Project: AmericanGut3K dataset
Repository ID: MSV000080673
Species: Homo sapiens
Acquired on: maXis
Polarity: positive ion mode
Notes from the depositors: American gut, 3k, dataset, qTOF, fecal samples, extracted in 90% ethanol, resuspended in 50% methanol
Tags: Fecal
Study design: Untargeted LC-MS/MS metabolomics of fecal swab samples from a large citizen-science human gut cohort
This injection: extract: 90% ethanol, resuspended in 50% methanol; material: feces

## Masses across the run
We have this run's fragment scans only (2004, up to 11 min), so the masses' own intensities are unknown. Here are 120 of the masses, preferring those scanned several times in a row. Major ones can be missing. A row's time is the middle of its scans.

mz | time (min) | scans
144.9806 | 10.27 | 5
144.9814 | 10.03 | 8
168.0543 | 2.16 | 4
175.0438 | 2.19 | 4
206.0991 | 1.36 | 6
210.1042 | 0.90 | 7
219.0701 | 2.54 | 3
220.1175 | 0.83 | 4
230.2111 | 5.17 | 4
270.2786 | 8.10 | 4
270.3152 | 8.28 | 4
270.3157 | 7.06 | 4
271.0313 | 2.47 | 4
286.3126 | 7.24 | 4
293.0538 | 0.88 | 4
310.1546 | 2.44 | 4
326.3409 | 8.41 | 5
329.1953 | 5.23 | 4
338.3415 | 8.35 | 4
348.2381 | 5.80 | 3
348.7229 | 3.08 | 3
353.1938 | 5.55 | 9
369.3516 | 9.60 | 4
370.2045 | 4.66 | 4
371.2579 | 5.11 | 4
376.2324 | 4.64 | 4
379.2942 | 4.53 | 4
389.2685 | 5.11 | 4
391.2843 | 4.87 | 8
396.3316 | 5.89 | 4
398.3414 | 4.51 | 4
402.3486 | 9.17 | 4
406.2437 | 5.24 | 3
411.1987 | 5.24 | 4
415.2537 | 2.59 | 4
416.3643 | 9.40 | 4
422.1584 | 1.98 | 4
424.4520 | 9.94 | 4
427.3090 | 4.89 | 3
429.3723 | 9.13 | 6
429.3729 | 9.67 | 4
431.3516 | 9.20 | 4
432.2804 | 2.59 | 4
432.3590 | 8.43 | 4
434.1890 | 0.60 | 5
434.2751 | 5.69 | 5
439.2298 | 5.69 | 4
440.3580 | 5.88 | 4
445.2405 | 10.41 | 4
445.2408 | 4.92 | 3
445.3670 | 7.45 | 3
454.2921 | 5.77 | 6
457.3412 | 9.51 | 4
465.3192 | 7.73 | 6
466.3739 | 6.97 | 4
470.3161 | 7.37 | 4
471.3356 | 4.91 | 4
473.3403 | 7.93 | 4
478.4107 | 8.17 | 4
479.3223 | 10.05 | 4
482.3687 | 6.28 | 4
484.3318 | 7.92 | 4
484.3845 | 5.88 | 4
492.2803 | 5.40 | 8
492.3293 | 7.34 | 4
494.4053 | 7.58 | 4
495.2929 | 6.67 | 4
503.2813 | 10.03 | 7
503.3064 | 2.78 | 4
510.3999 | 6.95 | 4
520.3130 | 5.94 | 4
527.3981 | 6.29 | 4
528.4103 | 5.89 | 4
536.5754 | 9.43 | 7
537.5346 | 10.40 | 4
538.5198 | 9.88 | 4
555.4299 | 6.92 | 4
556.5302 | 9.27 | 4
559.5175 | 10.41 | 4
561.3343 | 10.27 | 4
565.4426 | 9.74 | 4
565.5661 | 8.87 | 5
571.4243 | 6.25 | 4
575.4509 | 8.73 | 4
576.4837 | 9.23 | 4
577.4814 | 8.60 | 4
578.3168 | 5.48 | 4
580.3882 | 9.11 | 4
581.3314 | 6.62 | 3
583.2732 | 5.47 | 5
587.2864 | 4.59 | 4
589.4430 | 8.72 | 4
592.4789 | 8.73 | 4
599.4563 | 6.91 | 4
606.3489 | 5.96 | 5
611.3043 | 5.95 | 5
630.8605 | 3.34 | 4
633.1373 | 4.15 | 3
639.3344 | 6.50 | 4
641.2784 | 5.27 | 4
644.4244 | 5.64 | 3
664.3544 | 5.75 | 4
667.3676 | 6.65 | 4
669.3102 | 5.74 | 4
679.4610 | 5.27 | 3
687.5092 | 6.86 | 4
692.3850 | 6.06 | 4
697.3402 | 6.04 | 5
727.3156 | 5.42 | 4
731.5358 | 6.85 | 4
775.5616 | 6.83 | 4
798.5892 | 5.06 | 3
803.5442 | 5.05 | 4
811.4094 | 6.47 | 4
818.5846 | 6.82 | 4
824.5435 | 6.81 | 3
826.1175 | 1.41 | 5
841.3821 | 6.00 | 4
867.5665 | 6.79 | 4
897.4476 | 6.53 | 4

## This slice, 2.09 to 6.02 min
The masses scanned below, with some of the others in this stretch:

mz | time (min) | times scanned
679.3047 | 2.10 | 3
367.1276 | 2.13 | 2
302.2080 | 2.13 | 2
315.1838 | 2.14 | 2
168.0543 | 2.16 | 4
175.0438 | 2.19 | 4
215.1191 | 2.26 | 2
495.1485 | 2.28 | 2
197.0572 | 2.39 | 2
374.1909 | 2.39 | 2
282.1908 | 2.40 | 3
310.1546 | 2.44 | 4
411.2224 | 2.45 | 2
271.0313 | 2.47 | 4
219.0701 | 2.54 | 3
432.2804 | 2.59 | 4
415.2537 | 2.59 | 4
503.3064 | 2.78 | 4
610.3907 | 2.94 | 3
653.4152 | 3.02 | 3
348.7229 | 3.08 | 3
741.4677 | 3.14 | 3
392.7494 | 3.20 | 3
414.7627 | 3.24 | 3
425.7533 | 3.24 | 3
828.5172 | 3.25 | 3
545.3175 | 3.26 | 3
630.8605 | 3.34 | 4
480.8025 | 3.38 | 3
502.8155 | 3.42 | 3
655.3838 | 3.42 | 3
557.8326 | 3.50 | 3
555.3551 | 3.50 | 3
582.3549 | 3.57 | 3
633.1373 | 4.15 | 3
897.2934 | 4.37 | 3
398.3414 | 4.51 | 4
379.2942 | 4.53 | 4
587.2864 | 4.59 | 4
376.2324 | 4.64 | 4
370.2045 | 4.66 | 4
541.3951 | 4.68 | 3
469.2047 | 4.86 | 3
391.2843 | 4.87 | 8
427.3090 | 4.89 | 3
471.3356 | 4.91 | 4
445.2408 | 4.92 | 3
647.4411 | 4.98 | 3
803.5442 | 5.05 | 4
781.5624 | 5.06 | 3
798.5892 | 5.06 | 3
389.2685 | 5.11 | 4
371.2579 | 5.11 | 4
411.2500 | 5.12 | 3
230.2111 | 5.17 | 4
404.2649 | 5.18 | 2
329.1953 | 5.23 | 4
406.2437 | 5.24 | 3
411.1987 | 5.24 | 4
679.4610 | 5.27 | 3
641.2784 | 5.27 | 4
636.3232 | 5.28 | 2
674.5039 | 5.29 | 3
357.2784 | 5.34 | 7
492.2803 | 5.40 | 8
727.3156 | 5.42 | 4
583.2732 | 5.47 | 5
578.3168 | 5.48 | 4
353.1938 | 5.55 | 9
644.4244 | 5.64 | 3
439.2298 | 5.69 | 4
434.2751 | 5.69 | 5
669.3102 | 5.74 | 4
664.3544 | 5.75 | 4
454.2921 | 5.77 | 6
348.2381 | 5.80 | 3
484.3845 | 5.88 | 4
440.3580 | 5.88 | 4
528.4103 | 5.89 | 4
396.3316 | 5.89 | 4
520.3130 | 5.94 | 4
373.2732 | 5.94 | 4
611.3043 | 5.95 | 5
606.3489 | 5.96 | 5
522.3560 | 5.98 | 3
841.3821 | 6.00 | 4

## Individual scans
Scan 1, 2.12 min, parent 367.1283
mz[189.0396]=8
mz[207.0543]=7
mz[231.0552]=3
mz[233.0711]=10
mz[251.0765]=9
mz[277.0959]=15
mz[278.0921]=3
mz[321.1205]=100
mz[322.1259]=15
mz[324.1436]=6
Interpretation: Neutral losses: CH2O2 to 321.1205. Tentative composition C20H19N2O5+. A better scan would help confirm this. Estimated probability 0.90.

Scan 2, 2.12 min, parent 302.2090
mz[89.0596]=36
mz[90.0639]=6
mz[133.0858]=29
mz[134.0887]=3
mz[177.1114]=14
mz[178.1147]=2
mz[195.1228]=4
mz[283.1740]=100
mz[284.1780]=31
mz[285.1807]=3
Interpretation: Small ions: 89.0596 C4H9O2+. Often a marker: 89.0596 (polyethylene glycol unit); isomers are possible.

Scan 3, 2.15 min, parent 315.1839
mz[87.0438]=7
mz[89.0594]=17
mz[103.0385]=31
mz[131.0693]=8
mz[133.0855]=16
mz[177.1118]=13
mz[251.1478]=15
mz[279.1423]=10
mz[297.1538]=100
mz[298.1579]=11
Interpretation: Likely magnesium adduct ion: MgC15H31O3S+. Estimated probability 0.50.

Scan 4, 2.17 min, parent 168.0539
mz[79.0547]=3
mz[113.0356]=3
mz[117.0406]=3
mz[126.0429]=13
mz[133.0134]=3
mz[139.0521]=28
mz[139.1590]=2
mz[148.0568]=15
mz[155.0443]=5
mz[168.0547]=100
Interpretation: Neutral losses: C2H2O to 126.0429. Small ions: 155.0443 C6H7N2O3+.

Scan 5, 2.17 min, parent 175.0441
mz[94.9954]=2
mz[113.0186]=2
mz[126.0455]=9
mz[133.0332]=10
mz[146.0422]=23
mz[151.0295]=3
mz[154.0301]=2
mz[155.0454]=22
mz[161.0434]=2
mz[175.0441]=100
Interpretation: Neutral losses: C2H2O to 133.0332.

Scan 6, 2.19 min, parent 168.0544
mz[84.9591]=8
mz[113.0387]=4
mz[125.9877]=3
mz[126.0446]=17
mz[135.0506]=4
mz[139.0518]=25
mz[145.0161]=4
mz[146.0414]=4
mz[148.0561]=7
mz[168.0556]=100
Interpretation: Neutral losses: C2H2O to 126.0446. Small ions: 113.0387 C9H5+.

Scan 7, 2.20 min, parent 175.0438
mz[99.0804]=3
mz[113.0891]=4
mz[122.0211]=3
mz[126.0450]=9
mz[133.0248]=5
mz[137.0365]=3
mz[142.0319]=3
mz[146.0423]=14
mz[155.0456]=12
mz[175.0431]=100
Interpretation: Small ions: 99.0804 C6H11O+.

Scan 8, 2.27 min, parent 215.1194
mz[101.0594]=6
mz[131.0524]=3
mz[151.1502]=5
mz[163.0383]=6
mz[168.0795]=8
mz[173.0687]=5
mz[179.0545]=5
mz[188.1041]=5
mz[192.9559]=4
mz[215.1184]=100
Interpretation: Tentative composition C13H15N2O+. A better scan would help confirm this.

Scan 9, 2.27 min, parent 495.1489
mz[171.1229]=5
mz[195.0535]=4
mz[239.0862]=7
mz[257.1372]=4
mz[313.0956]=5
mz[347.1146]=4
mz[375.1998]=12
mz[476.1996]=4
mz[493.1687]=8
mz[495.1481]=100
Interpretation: Tentative composition C19H28KN4O9+. This ion alone may not settle the call.

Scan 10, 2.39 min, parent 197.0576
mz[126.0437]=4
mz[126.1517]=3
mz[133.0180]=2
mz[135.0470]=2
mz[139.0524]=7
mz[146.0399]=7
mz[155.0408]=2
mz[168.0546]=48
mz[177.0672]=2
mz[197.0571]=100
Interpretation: Tentative composition C11H10NaO2+. This ion alone may not settle the call. Estimated probability 0.74.

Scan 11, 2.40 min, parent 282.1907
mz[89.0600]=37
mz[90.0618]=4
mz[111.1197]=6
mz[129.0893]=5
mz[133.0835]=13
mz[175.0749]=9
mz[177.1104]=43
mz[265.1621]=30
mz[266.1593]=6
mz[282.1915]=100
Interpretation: Tentative composition C12H28NO6+. A better scan would help confirm this.

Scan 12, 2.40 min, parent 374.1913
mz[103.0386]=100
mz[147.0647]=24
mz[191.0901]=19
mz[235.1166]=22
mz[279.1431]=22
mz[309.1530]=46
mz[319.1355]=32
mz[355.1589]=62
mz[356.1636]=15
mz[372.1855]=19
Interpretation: Small ions: 103.0386 C4H7O3+.

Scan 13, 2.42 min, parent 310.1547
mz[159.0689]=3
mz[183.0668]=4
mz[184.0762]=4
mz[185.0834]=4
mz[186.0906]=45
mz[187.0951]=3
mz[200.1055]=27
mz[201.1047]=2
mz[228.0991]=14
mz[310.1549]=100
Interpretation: C18H20N3O2+; most likely C18H19N3O2 as [M+H]+. No structure assigned. Estimated probability 0.90. Likely class: Indoles and derivatives.
Possible structures for C18H19N3O2 [M+H]+ (probability):
  Cc1nccn1CC1CCc2c(c3cccc(O)c3n2C)C1=O 27%
  Cc1nccn1CC1CCc2c(c3ccc(O)cc3n2C)C1=O 13%
  Cc1nccn1CC1CCc2c(c3cc(O)ccc3n2C)C1=O 10%
  none of these 50%

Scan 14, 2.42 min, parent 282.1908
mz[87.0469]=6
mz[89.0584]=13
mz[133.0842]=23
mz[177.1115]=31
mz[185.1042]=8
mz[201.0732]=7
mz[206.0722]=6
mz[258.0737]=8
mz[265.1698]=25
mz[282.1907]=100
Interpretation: Composition C12H28NO6+; not identified further. A better scan would help confirm this.

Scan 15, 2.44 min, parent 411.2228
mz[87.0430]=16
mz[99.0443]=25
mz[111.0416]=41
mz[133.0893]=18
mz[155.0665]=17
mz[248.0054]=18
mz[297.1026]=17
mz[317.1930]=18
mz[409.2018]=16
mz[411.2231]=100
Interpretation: Tentative composition C18H35O10+. A better scan would help confirm this. Much of the strong signal is not assigned to this ion.

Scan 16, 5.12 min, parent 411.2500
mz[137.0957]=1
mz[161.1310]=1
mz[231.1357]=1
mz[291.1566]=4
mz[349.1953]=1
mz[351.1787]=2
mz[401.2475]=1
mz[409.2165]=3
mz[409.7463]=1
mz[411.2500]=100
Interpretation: Tentative composition C24H36NaO4+. A better scan would help confirm this.

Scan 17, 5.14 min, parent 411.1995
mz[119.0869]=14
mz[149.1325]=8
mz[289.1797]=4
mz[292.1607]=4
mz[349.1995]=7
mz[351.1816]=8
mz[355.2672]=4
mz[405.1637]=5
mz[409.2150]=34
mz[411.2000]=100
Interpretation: Composition C19H32NaO8+; not identified further. A better scan would help confirm this.

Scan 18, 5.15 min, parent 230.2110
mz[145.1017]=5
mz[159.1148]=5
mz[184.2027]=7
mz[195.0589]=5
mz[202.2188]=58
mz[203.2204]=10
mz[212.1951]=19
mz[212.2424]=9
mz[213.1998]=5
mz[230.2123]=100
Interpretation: Composition C13H28NO2+; not identified further. A better scan would help confirm this.

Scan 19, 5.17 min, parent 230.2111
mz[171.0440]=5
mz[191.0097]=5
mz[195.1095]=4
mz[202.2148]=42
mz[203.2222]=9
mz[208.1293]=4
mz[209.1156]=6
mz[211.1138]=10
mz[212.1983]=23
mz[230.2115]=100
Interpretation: Neutral losses: CO to 202.2148. Composition C13H28NO2+; not identified further. A better scan would help confirm this.

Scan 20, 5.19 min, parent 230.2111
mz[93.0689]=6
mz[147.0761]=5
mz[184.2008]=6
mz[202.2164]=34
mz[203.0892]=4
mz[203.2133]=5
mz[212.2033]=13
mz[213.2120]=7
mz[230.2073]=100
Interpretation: Neutral losses: CO to 202.2164.

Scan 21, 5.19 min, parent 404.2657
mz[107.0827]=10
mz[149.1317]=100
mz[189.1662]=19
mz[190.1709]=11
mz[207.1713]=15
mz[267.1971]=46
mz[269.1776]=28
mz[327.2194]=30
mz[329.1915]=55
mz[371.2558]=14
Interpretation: Tentative composition C20H38NO7+. A better scan would help confirm this. Estimated probability 0.78.

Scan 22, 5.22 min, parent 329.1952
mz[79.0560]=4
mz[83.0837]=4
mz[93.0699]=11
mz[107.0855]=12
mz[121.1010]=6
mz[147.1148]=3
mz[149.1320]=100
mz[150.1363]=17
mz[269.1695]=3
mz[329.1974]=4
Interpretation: Neutral losses: C6H12O6 to 149.1320. C17H29O6+; most likely C17H28O6 as [M+H]+. No structure assigned. A better scan would help confirm this. Estimated probability 0.88.

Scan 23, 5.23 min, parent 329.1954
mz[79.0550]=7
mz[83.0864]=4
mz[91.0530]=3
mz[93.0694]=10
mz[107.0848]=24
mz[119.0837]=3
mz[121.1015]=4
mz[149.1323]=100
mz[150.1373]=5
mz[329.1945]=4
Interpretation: Neutral losses: C6H12O6 to 149.1323. C17H29O6+; most likely C17H28O6 as [M+H]+. No structure assigned. Estimated probability 0.88. Likely class: Carboxylic acids and derivatives.

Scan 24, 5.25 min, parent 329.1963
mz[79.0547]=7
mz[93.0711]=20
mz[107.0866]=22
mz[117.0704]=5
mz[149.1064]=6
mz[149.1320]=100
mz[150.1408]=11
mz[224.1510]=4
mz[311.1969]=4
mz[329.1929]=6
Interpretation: Neutral losses: C6H12O6 to 149.1320. Composition C17H29O6+; not identified further. A better scan would help confirm this. Estimated probability 0.94.

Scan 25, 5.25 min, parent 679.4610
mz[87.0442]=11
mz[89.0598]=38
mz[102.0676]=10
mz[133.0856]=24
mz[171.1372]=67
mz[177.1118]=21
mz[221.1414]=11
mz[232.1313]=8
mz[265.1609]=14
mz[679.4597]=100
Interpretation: Tentative composition C33H68NaO12+. This ion alone may not settle the call. Estimated probability 0.68.

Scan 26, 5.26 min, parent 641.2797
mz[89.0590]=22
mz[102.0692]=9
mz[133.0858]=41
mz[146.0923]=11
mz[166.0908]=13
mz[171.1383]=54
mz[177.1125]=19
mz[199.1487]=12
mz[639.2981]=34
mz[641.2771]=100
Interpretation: Small ions: 171.1383 C10H19O2+, 89.0590 C4H9O2+. Often a marker: 89.0590 (polyethylene glycol unit); isomers are possible.

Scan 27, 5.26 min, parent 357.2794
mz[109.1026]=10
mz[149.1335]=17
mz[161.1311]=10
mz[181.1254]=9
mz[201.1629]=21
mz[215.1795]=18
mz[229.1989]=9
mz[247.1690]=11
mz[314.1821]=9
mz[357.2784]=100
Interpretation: Composition C24H37O2+; not identified further.

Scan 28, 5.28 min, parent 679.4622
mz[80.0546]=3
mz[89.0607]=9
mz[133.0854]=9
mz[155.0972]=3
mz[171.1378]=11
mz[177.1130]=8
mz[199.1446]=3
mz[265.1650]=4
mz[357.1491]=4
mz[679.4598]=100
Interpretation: Tentative composition C33H68NaO12+. This ion alone may not settle the call.

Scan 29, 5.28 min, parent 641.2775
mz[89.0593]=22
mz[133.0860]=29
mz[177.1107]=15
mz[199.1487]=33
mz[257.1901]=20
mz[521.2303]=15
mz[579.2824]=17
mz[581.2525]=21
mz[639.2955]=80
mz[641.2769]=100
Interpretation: Neutral losses: C2H4O2 to 581.2525. Small ions: 89.0593 C4H9O2+. Often a marker: 89.0593 (polyethylene glycol unit); isomers are possible.

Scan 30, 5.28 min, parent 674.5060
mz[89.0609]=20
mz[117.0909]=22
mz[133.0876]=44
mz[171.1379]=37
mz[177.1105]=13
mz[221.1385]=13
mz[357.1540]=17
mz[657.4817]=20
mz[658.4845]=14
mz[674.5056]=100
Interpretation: Tentative composition C33H72NO12+.

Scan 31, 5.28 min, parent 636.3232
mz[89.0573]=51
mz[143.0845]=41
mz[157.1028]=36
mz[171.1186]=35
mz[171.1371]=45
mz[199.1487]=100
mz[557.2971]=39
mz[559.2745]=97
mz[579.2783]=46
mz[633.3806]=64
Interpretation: Small ions: 143.0845 C11H11+.

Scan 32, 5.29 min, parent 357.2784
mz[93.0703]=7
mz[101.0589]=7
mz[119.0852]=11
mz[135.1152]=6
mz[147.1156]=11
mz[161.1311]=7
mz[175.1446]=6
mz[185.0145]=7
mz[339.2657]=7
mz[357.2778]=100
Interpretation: Neutral losses: H2O to 339.2657. Composition C24H37O2+; not identified further.

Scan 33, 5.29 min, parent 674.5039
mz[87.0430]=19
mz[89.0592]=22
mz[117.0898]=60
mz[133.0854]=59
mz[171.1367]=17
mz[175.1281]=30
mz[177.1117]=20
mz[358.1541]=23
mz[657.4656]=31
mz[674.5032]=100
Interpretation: Composition C33H72NO12+; not identified further. Estimated probability 0.96. Likely class: Organooxygen compounds. A better scan would help confirm this.

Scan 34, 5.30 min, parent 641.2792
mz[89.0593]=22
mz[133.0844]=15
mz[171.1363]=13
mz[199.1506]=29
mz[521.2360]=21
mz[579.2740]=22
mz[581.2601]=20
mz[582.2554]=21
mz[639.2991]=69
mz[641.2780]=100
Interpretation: Small ions: 89.0593 C4H9O2+. Often a marker: 89.0593 (polyethylene glycol unit); isomers are possible.

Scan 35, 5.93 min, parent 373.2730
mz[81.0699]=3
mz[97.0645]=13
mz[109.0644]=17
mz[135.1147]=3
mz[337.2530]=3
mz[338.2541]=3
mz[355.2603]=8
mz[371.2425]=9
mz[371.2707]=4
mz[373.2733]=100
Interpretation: Composition C24H37O3+; not identified further. Estimated probability 0.97. Likely class: Steroids and steroid derivatives.
Possible structures for C24H36O3 [M+H]+ (probability):
  CC(=O)OCC(C)C1CCC2C3CCC4=CC(=O)CCC4(C)C3CCC12C 10%
  CCC(OC(C)=O)C1CCC2C3CCC4=CC(=O)CCC4(C)C3CCC12C 5%
  Testosterone valerate, CCCCC(=O)OC1CCC2C3CCC4=CC(=O)CCC4(C)C3CCC12C 5%
  CC(C)OCC(=O)C1CCC2C3CCC4=CC(=O)CCC4(C)C3CCC12C 4%
  Testosterone isovalerate, CC(C)CC(=O)OC1CCC2C3CCC4=CC(=O)CCC4(C)C3CCC12C 4%
  none of these 72%

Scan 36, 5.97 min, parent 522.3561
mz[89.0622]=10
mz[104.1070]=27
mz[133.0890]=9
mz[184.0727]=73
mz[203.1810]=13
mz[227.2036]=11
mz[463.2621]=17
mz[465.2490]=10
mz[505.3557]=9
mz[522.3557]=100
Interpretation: LPC 18:1, C26H52NO7P, [M+H]+; lysophosphatidylcholine by its class-specific fragments. Double-bond position and branching are not determined.

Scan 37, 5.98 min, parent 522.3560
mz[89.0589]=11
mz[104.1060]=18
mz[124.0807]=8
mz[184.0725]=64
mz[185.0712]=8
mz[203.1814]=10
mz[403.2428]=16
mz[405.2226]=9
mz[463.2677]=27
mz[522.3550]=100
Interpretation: Level 3: LPC 18:1 | C26H52NO7P | [M+H]+. The chain is known only by its carbons and double bonds.

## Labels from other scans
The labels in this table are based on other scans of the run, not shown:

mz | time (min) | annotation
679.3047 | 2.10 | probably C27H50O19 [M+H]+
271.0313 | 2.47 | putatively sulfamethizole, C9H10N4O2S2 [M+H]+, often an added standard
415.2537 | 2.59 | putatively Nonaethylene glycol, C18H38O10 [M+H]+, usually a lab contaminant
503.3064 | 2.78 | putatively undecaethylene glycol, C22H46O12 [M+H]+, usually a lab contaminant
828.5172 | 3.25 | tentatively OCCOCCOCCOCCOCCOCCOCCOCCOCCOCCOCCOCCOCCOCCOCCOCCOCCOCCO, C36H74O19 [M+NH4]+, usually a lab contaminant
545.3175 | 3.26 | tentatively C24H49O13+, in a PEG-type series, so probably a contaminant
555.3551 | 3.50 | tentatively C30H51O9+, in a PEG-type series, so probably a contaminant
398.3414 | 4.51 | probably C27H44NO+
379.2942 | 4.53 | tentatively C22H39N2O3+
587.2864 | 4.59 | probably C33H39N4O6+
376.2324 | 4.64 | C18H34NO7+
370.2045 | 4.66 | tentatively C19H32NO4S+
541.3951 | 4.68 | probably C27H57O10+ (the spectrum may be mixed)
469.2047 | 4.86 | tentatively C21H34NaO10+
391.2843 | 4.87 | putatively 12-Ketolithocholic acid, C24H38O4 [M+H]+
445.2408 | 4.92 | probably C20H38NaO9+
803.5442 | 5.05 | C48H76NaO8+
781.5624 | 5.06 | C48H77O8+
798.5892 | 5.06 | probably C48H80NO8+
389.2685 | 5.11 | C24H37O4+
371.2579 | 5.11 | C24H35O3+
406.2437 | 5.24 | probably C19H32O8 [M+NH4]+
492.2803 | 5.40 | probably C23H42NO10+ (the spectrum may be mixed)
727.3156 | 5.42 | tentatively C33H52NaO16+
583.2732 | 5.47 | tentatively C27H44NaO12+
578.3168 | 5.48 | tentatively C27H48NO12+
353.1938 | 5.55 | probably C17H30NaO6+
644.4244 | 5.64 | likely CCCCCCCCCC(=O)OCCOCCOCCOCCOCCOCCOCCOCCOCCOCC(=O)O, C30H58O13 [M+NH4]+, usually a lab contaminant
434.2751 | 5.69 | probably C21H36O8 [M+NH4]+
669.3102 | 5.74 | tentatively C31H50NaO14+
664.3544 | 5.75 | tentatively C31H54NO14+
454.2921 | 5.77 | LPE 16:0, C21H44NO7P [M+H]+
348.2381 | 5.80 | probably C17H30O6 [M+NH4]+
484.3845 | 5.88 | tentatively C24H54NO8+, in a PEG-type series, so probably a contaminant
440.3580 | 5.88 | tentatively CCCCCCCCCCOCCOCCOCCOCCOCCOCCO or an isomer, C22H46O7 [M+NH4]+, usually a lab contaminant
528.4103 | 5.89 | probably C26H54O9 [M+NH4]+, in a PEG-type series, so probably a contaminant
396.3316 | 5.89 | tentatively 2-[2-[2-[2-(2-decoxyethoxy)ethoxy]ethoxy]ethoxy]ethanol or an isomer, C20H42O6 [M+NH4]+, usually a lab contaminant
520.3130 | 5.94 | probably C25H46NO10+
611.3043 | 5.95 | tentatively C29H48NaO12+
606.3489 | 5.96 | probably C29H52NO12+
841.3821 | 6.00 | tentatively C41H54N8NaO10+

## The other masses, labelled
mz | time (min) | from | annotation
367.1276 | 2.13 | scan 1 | tentatively C20H19N2O5+
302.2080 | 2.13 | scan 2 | unassigned
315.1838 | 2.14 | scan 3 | probably a magnesium adduct ion
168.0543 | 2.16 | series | probably a PEG-type polymer or detergent, in a series with steps of C2H4O
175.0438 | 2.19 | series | probably a PEG-type polymer or detergent, in a series with steps of C2H4O
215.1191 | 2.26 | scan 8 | tentatively C13H15N2O+
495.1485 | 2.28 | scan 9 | tentatively C19H28KN4O9+
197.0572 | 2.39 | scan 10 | tentatively C11H10NaO2+, in a PEG-type series, so probably a contaminant
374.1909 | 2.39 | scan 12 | unassigned
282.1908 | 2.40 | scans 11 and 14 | tentatively C12H28NO6+
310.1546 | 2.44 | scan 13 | probably C18H19N3O2 [M+H]+
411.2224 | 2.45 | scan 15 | tentatively C18H35O10+ (the spectrum may be mixed)
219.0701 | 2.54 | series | probably a PEG-type polymer or detergent, in a series with steps of C2H4O
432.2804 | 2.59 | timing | probably [M+NH4]+ of the molecule that gives 415.2537 (putatively Nonaethylene glycol), usually a lab contaminant
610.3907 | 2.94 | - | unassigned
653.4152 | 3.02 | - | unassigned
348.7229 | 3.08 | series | probably a PEG-type polymer or detergent, in a series with steps of C2H4O
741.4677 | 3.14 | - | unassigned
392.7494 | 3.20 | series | probably a PEG-type polymer or detergent, in a series with steps of C2H4O
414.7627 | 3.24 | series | probably a PEG-type polymer or detergent, in a series with steps of C2H4O
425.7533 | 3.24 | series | probably a PEG-type polymer or detergent, in a series with steps of C2H4O
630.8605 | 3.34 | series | probably a PEG-type polymer or detergent, in a series with steps of C2H4O
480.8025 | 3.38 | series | probably a PEG-type polymer or detergent, in a series with steps of C2H4O
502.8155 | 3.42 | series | probably a PEG-type polymer or detergent, in a series with steps of C2H4O
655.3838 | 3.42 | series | probably a PEG-type polymer or detergent, in a series with steps of C2H4O
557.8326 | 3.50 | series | probably a PEG-type polymer or detergent, in a series with steps of C2H4O
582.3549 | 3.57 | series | probably a PEG-type polymer or detergent, in a series with steps of C2H4O
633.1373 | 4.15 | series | probably a PEG-type polymer or detergent, in a series with steps of C2H4O
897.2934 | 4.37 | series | probably a PEG-type polymer or detergent, in a series with steps of C2H4O
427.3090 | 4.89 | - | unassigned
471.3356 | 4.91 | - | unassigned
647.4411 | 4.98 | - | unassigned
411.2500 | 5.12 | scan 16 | tentatively C24H36NaO4+
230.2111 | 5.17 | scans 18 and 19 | probably C13H28NO2+
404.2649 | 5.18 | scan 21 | tentatively C20H38NO7+
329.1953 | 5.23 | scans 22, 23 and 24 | probably C17H28O6 [M+H]+
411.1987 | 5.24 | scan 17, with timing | probably [M+Na]+ of the molecule that gives 406.2437 (C19H32O8)
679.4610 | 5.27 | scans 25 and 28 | tentatively C33H68NaO12+
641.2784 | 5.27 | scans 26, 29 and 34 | unassigned
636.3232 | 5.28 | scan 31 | unassigned
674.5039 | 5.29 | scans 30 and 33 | tentatively C33H72NO12+
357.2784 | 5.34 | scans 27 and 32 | probably C24H37O2+
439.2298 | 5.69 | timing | probably [M+Na]+ of the molecule that gives 434.2751 (C21H36O8)
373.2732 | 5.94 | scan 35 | C24H37O3+
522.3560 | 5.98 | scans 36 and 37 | LPC 18:1, C26H52NO7P [M+H]+

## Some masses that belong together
- At 2.59 min, 2 masses probably come from one molecule, putatively Nonaethylene glycol (C18H38O10), usually a lab contaminant: 415.2537 [M+H]+ and 432.2804 [M+NH4]+.
- At 5.24 min, 2 masses probably come from one molecule, C19H32O8: 406.2437 [M+NH4]+ and 411.1987 [M+Na]+.
- At 5.69 min, 2 masses probably come from one molecule, C21H36O8: 434.2751 [M+NH4]+ and 439.2298 [M+Na]+.